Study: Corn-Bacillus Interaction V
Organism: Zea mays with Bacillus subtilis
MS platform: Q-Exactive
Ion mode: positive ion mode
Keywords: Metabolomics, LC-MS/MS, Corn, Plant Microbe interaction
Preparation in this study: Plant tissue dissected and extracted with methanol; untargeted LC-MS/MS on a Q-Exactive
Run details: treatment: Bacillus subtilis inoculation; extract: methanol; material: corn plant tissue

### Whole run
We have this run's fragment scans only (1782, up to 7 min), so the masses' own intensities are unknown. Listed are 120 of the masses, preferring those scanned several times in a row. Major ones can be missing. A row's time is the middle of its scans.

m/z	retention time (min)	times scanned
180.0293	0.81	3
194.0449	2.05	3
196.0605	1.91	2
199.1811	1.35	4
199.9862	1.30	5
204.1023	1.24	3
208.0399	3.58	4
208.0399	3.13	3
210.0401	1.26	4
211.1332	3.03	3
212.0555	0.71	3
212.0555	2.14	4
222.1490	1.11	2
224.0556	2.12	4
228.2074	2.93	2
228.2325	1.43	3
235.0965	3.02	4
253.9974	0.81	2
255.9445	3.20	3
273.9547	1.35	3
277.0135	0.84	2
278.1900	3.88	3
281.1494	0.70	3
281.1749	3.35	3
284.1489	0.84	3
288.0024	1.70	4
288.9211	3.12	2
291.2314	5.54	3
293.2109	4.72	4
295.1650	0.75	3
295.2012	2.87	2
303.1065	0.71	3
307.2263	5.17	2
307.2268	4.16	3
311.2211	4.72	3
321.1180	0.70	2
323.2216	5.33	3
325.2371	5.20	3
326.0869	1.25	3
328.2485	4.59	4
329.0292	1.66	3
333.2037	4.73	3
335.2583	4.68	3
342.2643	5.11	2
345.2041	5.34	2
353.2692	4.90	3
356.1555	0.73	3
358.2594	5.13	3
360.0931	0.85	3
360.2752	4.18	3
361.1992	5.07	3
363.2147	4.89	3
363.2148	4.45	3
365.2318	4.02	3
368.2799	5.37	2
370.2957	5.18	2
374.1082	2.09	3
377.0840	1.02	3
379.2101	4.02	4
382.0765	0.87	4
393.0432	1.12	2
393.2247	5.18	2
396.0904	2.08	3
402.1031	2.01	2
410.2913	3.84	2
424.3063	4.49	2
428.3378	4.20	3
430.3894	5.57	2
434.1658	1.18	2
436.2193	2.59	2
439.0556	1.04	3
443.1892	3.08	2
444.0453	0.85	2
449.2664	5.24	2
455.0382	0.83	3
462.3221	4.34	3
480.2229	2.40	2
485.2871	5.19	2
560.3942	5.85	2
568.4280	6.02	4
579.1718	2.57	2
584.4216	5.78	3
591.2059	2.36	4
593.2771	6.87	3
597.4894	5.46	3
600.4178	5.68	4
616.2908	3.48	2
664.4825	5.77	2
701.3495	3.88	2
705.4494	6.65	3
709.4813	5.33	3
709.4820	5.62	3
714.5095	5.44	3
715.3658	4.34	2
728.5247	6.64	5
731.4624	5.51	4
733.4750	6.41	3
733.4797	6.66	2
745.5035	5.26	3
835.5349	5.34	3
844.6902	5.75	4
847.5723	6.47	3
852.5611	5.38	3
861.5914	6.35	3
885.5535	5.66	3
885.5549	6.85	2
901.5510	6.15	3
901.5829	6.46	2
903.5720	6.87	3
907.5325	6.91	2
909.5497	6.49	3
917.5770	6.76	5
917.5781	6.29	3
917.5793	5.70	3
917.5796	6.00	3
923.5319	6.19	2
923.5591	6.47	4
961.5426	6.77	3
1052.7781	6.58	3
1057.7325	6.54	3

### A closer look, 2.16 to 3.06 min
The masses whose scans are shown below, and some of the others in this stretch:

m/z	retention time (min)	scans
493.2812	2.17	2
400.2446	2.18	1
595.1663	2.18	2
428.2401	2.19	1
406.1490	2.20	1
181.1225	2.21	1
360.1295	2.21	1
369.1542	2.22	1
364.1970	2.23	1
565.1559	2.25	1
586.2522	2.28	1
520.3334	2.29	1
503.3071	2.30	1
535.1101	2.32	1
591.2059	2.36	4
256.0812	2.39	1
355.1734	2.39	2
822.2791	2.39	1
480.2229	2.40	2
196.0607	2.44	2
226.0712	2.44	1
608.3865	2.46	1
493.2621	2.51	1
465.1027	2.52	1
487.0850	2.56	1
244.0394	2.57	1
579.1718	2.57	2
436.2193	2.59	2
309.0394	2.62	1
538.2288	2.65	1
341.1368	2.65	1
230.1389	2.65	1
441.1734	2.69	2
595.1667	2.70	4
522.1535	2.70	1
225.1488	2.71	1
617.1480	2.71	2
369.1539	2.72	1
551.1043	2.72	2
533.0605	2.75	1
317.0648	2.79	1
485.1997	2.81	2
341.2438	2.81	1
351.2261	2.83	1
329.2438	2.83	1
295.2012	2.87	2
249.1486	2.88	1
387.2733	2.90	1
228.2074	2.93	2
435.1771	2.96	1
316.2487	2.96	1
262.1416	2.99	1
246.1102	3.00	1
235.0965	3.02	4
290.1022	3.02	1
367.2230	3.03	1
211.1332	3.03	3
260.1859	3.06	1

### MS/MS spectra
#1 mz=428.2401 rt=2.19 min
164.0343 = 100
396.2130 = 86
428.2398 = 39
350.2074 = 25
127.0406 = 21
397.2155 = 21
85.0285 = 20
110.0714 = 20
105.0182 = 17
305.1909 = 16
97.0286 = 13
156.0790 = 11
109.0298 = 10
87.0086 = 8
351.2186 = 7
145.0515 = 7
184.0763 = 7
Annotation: Mass differences fit CH4O to 396.2130. Small ions: 110.0714 C5H8N3+, 105.0182 C3H5O4+, 97.0286 C5H5O2+, 85.0285 C4H5O2+. Often a marker: 110.0714 (histidine immonium); isomers are possible.

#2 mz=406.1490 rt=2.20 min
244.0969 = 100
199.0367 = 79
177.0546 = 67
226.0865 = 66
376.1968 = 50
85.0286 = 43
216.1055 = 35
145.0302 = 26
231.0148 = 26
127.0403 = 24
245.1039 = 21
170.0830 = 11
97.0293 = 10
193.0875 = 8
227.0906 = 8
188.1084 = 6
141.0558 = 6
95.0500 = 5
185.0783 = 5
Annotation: Mass differences fit C6H10O5 to 244.0969, C6H12O6 to 226.0865. Tentative composition C20H24NO8+. Confidence 0.79.

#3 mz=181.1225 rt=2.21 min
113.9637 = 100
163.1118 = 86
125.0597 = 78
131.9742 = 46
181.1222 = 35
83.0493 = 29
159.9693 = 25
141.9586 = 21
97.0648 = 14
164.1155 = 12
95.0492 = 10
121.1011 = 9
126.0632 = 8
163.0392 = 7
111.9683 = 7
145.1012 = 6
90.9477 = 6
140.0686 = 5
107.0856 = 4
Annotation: Mass differences fit H2O to 163.1118, C4H8 to 125.0597. Likely formula C11H16O2 ([M+H]+, ion C11H17O2+). Confidence 0.93.

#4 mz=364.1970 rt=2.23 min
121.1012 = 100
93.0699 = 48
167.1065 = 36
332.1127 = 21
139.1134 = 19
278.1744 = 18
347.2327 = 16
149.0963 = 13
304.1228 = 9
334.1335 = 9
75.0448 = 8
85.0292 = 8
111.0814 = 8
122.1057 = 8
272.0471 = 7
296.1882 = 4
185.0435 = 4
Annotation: Tentatively CC(=CCO)CCC=C(C)C(=O)OC1OC(CO)C(O)C(O)C1O or a related isomer (C16H26O8, [M+NH4]+). Confidence 0.55. Likely class: Prenol lipids.

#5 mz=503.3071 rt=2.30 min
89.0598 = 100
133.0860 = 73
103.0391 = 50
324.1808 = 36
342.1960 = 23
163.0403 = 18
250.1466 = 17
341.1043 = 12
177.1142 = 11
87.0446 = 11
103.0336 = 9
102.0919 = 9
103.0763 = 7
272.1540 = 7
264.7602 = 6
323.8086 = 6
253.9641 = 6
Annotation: Likely undecaethylene glycol, OCCOCCOCCOCCOCCOCCOCCOCCOCCOCCOCCO (C22H46O12, [M+H]+). Confidence 0.90. Likely class: Organooxygen compounds. This scan alone may not settle the call.
Structure candidates for C22H46O12 [M+H]+, most likely first:
undecaethylene glycol, OCCOCCOCCOCCOCCOCCOCCOCCOCCOCCOCCO: 0.90
other: 0.10

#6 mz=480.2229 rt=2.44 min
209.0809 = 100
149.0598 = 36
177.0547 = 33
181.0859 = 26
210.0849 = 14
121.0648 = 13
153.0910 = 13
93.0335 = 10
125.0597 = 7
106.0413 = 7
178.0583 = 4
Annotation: Likely formula C24H30O9 ([M+NH4]+, ion C24H34NO9+). Confidence 0.96.

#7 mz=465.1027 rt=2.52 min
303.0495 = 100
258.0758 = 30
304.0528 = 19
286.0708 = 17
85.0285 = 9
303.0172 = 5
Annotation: Mass differences fit C6H10O5 to 303.0495. The ion is C21H21O12+. This scan alone may not settle the call. Confidence 0.96.

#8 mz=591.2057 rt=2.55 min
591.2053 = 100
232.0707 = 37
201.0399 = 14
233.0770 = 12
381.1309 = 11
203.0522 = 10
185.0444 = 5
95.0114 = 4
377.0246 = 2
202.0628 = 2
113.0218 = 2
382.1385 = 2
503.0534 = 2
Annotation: Likely formula C27H36O13 ([M+Na]+, ion C27H36NaO13+). Confidence 0.94.
Structure candidates for C27H36O13 [M+Na]+, most likely first:
Guaiacylglycerol beta-sinapyl ether 7-O-glucoside, COc1cc(C(OC2OC(CO)C(O)C(O)C2O)C(CO)Oc2c(OC)cc(C=CCO)cc2OC)ccc1O: 0.46
COc1cc(C=CCO)ccc1OC(CO)C(OC1OC(CO)C(O)C(O)C1O)c1cc(OC)c(O)c(OC)c1: 0.13
Citrusin B, COc1cc(C(O)C(CO)Oc2c(OC)cc(C=CCO)cc2OC)ccc1OC1OC(CO)C(O)C(O)C1O: 0.06
other: 0.35

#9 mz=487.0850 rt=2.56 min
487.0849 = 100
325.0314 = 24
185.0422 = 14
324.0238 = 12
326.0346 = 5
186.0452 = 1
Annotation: Mass differences fit C6H10O5 to 325.0314. Tentatively Hyperoside, O=c1c(OC2OC(CO)C(O)C(O)C2O)c(-c2ccc(O)c(O)c2)oc2cc(O)cc(O)c12 or a related isomer (C21H20O12, [M+Na]+). Confidence 0.64. Likely class: Flavonoids.

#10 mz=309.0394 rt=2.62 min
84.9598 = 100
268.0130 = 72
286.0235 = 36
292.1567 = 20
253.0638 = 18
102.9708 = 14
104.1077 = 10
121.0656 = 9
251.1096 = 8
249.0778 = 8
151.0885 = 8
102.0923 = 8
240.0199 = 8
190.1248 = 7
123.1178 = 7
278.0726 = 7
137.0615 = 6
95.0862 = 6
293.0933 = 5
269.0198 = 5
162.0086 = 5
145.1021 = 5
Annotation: Small ions: 121.0656 C8H9O+, 104.1077 C5H14NO+, 95.0862 C7H11+.

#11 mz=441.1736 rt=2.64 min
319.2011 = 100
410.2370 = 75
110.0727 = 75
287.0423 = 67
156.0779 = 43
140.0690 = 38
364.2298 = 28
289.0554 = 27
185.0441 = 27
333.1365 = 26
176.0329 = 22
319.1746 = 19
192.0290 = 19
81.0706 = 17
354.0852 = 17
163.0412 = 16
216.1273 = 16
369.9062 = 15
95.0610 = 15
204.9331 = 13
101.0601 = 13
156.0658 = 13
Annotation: Small ions: 156.0658 C7H10NO3+, 101.0601 C5H9O2+, 95.0610 C5H7N2+, 81.0706 C6H9+.

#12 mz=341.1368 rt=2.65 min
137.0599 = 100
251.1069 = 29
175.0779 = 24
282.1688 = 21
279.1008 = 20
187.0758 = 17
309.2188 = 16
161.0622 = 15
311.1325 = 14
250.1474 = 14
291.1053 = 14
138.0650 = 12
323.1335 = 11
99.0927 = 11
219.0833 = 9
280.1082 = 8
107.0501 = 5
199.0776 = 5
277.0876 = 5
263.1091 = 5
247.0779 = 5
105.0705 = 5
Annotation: Tentatively pinoresinol, COc1cc(C2OCC3C(c4ccc(O)c(OC)c4)OCC23)ccc1O or a related isomer (C20H22O6, [M+H-H2O]+). This scan alone may not settle the call. Confidence 0.50.
Structure candidates for C20H22O6 [M+H-H2O]+, most likely first:
pinoresinol, COc1cc(C2OCC3C(c4ccc(O)c(OC)c4)OCC23)ccc1O: 0.33
Dehydrodiconiferyl alcohol, COc1cc(C2Oc3c(OC)cc(C=CCO)cc3C2CO)ccc1O: 0.08
other: 0.59

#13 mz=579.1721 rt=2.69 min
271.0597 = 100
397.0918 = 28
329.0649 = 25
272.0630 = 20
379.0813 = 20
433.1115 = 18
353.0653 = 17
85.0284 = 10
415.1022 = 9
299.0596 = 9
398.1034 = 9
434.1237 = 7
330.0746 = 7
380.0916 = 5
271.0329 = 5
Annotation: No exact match. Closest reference: Kaempferol-3-O-glucosyl(1-2)rhamnoside, CC1OC(Oc2c(-c3ccc(O)cc3)oc3cc(O)cc(O)c3c2=O)C(OC2OC(CO)C(O)C(O)C2O)C(O)C1O ([M+H]+ 595.1657), shifted by -15.9949 (-O). Likely C27H30O14, observed as [M+H]+. The scaffold is a hypothesis.

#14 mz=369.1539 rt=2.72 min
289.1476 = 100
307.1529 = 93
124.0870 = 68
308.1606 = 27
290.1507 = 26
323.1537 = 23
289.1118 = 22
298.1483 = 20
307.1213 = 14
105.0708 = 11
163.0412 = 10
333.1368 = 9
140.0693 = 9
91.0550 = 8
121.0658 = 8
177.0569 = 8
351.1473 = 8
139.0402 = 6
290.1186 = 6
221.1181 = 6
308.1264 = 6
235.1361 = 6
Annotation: Small ions: 124.0870 C6H10N3+, 91.0550 C7H7+.

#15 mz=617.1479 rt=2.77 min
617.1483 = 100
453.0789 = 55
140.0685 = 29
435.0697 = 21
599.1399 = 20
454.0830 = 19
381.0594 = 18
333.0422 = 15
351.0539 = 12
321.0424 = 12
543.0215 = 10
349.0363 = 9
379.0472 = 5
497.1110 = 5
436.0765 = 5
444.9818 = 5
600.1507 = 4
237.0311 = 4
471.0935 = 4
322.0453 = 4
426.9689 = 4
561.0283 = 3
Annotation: [M+Na]+ of C27H30O15; probably 2''-O-rhamnosylisoorietin, CC1OC(OC2C(c3c(O)cc4oc(-c5ccc(O)c(O)c5)cc(=O)c4c3O)OC(CO)C(O)C2O)C(O)C(O)C1O or a near isomer. Confidence 0.81.
Structure candidates for C27H30O15 [M+Na]+, most likely first:
2''-O-rhamnosylisoorietin, CC1OC(OC2C(c3c(O)cc4oc(-c5ccc(O)c(O)c5)cc(=O)c4c3O)OC(CO)C(O)C2O)C(O)C(O)C1O: 0.31
Orientin 2''-O-rhamnoside, CC1OC(OC2C(c3c(O)cc(O)c4c(=O)cc(-c5ccc(O)c(O)c5)oc34)OC(CO)C(O)C2O)C(O)C(O)C1O: 0.04
other: 0.65

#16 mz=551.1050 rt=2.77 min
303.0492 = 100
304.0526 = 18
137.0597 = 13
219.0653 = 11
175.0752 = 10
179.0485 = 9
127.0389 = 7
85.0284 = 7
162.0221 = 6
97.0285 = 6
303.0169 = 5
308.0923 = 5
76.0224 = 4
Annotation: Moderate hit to Quercetin 3-O-malonylglucoside, O=c1c(OC2OC(COC(=O)CC(=O)O)C(O)C(O)C2O)c(-c2ccc(O)c(O)c2)oc2cc(O)cc(O)c12; C24H22O15 as [M+H]+. The formula is firmer than the structure. Belongs to Flavonoids.

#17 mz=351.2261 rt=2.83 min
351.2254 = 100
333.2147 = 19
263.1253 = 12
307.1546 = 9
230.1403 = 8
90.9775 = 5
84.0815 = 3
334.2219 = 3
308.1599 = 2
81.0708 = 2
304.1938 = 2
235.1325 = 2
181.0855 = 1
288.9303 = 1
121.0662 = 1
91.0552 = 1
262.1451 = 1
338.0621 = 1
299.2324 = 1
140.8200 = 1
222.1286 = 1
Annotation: Mass differences fit H2O to 333.2147. Tentative composition C17H32N2NaO4+. Confidence 0.51.

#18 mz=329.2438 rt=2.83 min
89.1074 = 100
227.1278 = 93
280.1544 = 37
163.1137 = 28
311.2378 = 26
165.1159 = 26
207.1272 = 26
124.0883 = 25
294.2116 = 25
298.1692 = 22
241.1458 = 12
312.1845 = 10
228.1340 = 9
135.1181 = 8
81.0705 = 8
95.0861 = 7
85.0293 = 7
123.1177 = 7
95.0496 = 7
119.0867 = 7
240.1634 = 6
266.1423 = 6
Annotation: Likely formula C17H32N2O4 ([M+H]+, ion C17H33N2O4+). Confidence 0.73.

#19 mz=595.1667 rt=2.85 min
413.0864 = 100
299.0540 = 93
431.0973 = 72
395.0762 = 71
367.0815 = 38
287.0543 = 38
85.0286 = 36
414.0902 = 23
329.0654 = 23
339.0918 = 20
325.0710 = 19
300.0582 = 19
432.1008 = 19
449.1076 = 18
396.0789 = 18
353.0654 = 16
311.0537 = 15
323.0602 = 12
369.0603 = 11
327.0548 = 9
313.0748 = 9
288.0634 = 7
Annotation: Comes out with scan 15, and the two masses fit one molecule, C27H30O15, as [M+Na]+ there and [M+H]+ here. So this ion is probably C27H31O15+.

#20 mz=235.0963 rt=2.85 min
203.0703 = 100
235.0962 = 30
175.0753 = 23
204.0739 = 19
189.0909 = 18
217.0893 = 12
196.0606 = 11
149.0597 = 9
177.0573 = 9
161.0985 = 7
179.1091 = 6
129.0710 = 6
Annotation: Likely formula C13H14O4 ([M+H]+, ion C13H15O4+). Confidence 0.92.

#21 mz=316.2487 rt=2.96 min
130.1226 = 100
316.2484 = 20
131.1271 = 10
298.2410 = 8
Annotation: Tentative composition C17H34NO4+. This scan alone may not settle the call. Confidence 0.80.

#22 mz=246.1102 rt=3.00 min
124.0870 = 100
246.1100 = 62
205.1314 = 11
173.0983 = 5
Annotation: Tentative composition C12H17NNaO3+. Another ion of the same compound would help confirm this.

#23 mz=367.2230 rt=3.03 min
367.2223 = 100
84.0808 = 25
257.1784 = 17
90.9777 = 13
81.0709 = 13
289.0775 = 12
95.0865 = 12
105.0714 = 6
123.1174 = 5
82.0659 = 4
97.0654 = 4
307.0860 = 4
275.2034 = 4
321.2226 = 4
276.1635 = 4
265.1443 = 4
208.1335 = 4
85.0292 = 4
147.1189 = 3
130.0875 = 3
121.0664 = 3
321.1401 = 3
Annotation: Tentative composition C19H31N2O5+. Confidence 0.59.

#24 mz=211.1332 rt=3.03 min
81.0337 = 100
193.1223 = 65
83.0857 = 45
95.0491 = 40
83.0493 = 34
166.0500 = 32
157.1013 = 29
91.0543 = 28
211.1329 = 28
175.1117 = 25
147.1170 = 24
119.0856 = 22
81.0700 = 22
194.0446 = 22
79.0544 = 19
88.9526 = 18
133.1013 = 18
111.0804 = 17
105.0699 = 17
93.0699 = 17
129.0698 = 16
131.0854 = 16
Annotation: The ion is C12H19O3+. Confidence 1.00.

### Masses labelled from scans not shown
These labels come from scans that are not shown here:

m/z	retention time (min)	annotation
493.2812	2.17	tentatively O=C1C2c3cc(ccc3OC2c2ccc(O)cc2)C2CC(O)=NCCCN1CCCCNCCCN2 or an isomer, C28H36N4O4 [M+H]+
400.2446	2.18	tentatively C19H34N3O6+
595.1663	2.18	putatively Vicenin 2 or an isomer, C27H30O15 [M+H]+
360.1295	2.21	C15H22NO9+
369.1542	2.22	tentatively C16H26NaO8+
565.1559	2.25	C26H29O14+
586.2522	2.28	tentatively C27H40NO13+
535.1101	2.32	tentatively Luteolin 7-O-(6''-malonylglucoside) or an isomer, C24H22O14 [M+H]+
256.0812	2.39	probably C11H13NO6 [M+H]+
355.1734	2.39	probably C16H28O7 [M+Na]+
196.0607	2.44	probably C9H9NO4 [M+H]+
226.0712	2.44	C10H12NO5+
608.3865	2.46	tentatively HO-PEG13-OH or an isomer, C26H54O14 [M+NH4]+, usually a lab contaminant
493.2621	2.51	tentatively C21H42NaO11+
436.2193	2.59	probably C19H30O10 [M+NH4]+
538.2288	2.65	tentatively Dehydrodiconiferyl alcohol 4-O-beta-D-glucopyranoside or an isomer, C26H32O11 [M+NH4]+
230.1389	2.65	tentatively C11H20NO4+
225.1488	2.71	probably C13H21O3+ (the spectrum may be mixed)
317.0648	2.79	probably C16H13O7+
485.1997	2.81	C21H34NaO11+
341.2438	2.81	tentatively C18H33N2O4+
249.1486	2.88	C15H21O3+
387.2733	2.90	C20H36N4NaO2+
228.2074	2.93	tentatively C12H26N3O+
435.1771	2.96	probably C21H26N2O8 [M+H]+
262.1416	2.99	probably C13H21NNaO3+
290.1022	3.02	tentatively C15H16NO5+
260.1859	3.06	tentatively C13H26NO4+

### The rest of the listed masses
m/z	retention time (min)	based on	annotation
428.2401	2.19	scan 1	not assigned
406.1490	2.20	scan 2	tentatively C20H24NO8+
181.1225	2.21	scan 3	probably C11H16O2 [M+H]+
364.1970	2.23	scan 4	tentatively CC(=CCO)CCC=C(C)C(=O)OC1OC(CO)C(O)C(O)C1O or an isomer, C16H26O8 [M+NH4]+
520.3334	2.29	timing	probably [M+NH4]+ of the molecule that gives 503.3071 (likely undecaethylene glycol), usually a lab contaminant
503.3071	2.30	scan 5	likely undecaethylene glycol, C22H46O12 [M+H]+, usually a lab contaminant
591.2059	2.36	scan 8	probably C27H36O13 [M+Na]+
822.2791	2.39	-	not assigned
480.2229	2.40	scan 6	probably C24H30O9 [M+NH4]+
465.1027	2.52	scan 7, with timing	probably [M+H]+ of the molecule that gives 487.0850 (tentatively Hyperoside or an isomer)
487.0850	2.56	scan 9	tentatively Hyperoside or an isomer, C21H20O12 [M+Na]+
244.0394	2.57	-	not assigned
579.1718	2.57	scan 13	probably C27H30O14 [M+H]+
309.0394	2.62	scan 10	not assigned
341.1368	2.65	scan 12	tentatively pinoresinol or an isomer, C20H22O6 [M+H-H2O]+
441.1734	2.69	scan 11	not assigned
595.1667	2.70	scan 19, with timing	probably [M+H]+ of the molecule that gives 617.1480 (likely 2''-O-rhamnosylisoorietin or an isomer)
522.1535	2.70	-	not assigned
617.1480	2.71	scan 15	likely 2''-O-rhamnosylisoorietin or an isomer, C27H30O15 [M+Na]+
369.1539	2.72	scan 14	not assigned
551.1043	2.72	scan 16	tentatively Quercetin 3-O-malonylglucoside or an isomer, C24H22O15 [M+H]+
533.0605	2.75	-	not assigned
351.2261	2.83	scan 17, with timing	probably [M+Na]+ of the molecule that gives 329.2438 (C17H32N2O4)
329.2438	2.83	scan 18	probably C17H32N2O4 [M+H]+
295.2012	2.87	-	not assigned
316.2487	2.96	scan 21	tentatively C17H34NO4+
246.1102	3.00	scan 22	tentatively C12H17NNaO3+
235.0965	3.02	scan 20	probably C13H14O4 [M+H]+
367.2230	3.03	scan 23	tentatively C19H31N2O5+
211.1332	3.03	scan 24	C12H19O3+

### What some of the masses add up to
- At 2.30 min, 2 masses probably come from one molecule, likely undecaethylene glycol (C22H46O12), usually a lab contaminant: 503.3071 [M+H]+ and 520.3334 [M+NH4]+.
- At 2.56 min, 2 masses probably come from one molecule, tentatively Hyperoside or an isomer (C21H20O12): 487.0850 [M+Na]+ and 465.1027 [M+H]+.
- At 2.71 min, 2 masses probably come from one molecule, likely 2''-O-rhamnosylisoorietin or an isomer (C27H30O15): 617.1480 [M+Na]+ and 595.1667 [M+H]+.
- At 2.83 min, 2 masses probably come from one molecule, C17H32N2O4: 329.2438 [M+H]+ and 351.2261 [M+Na]+.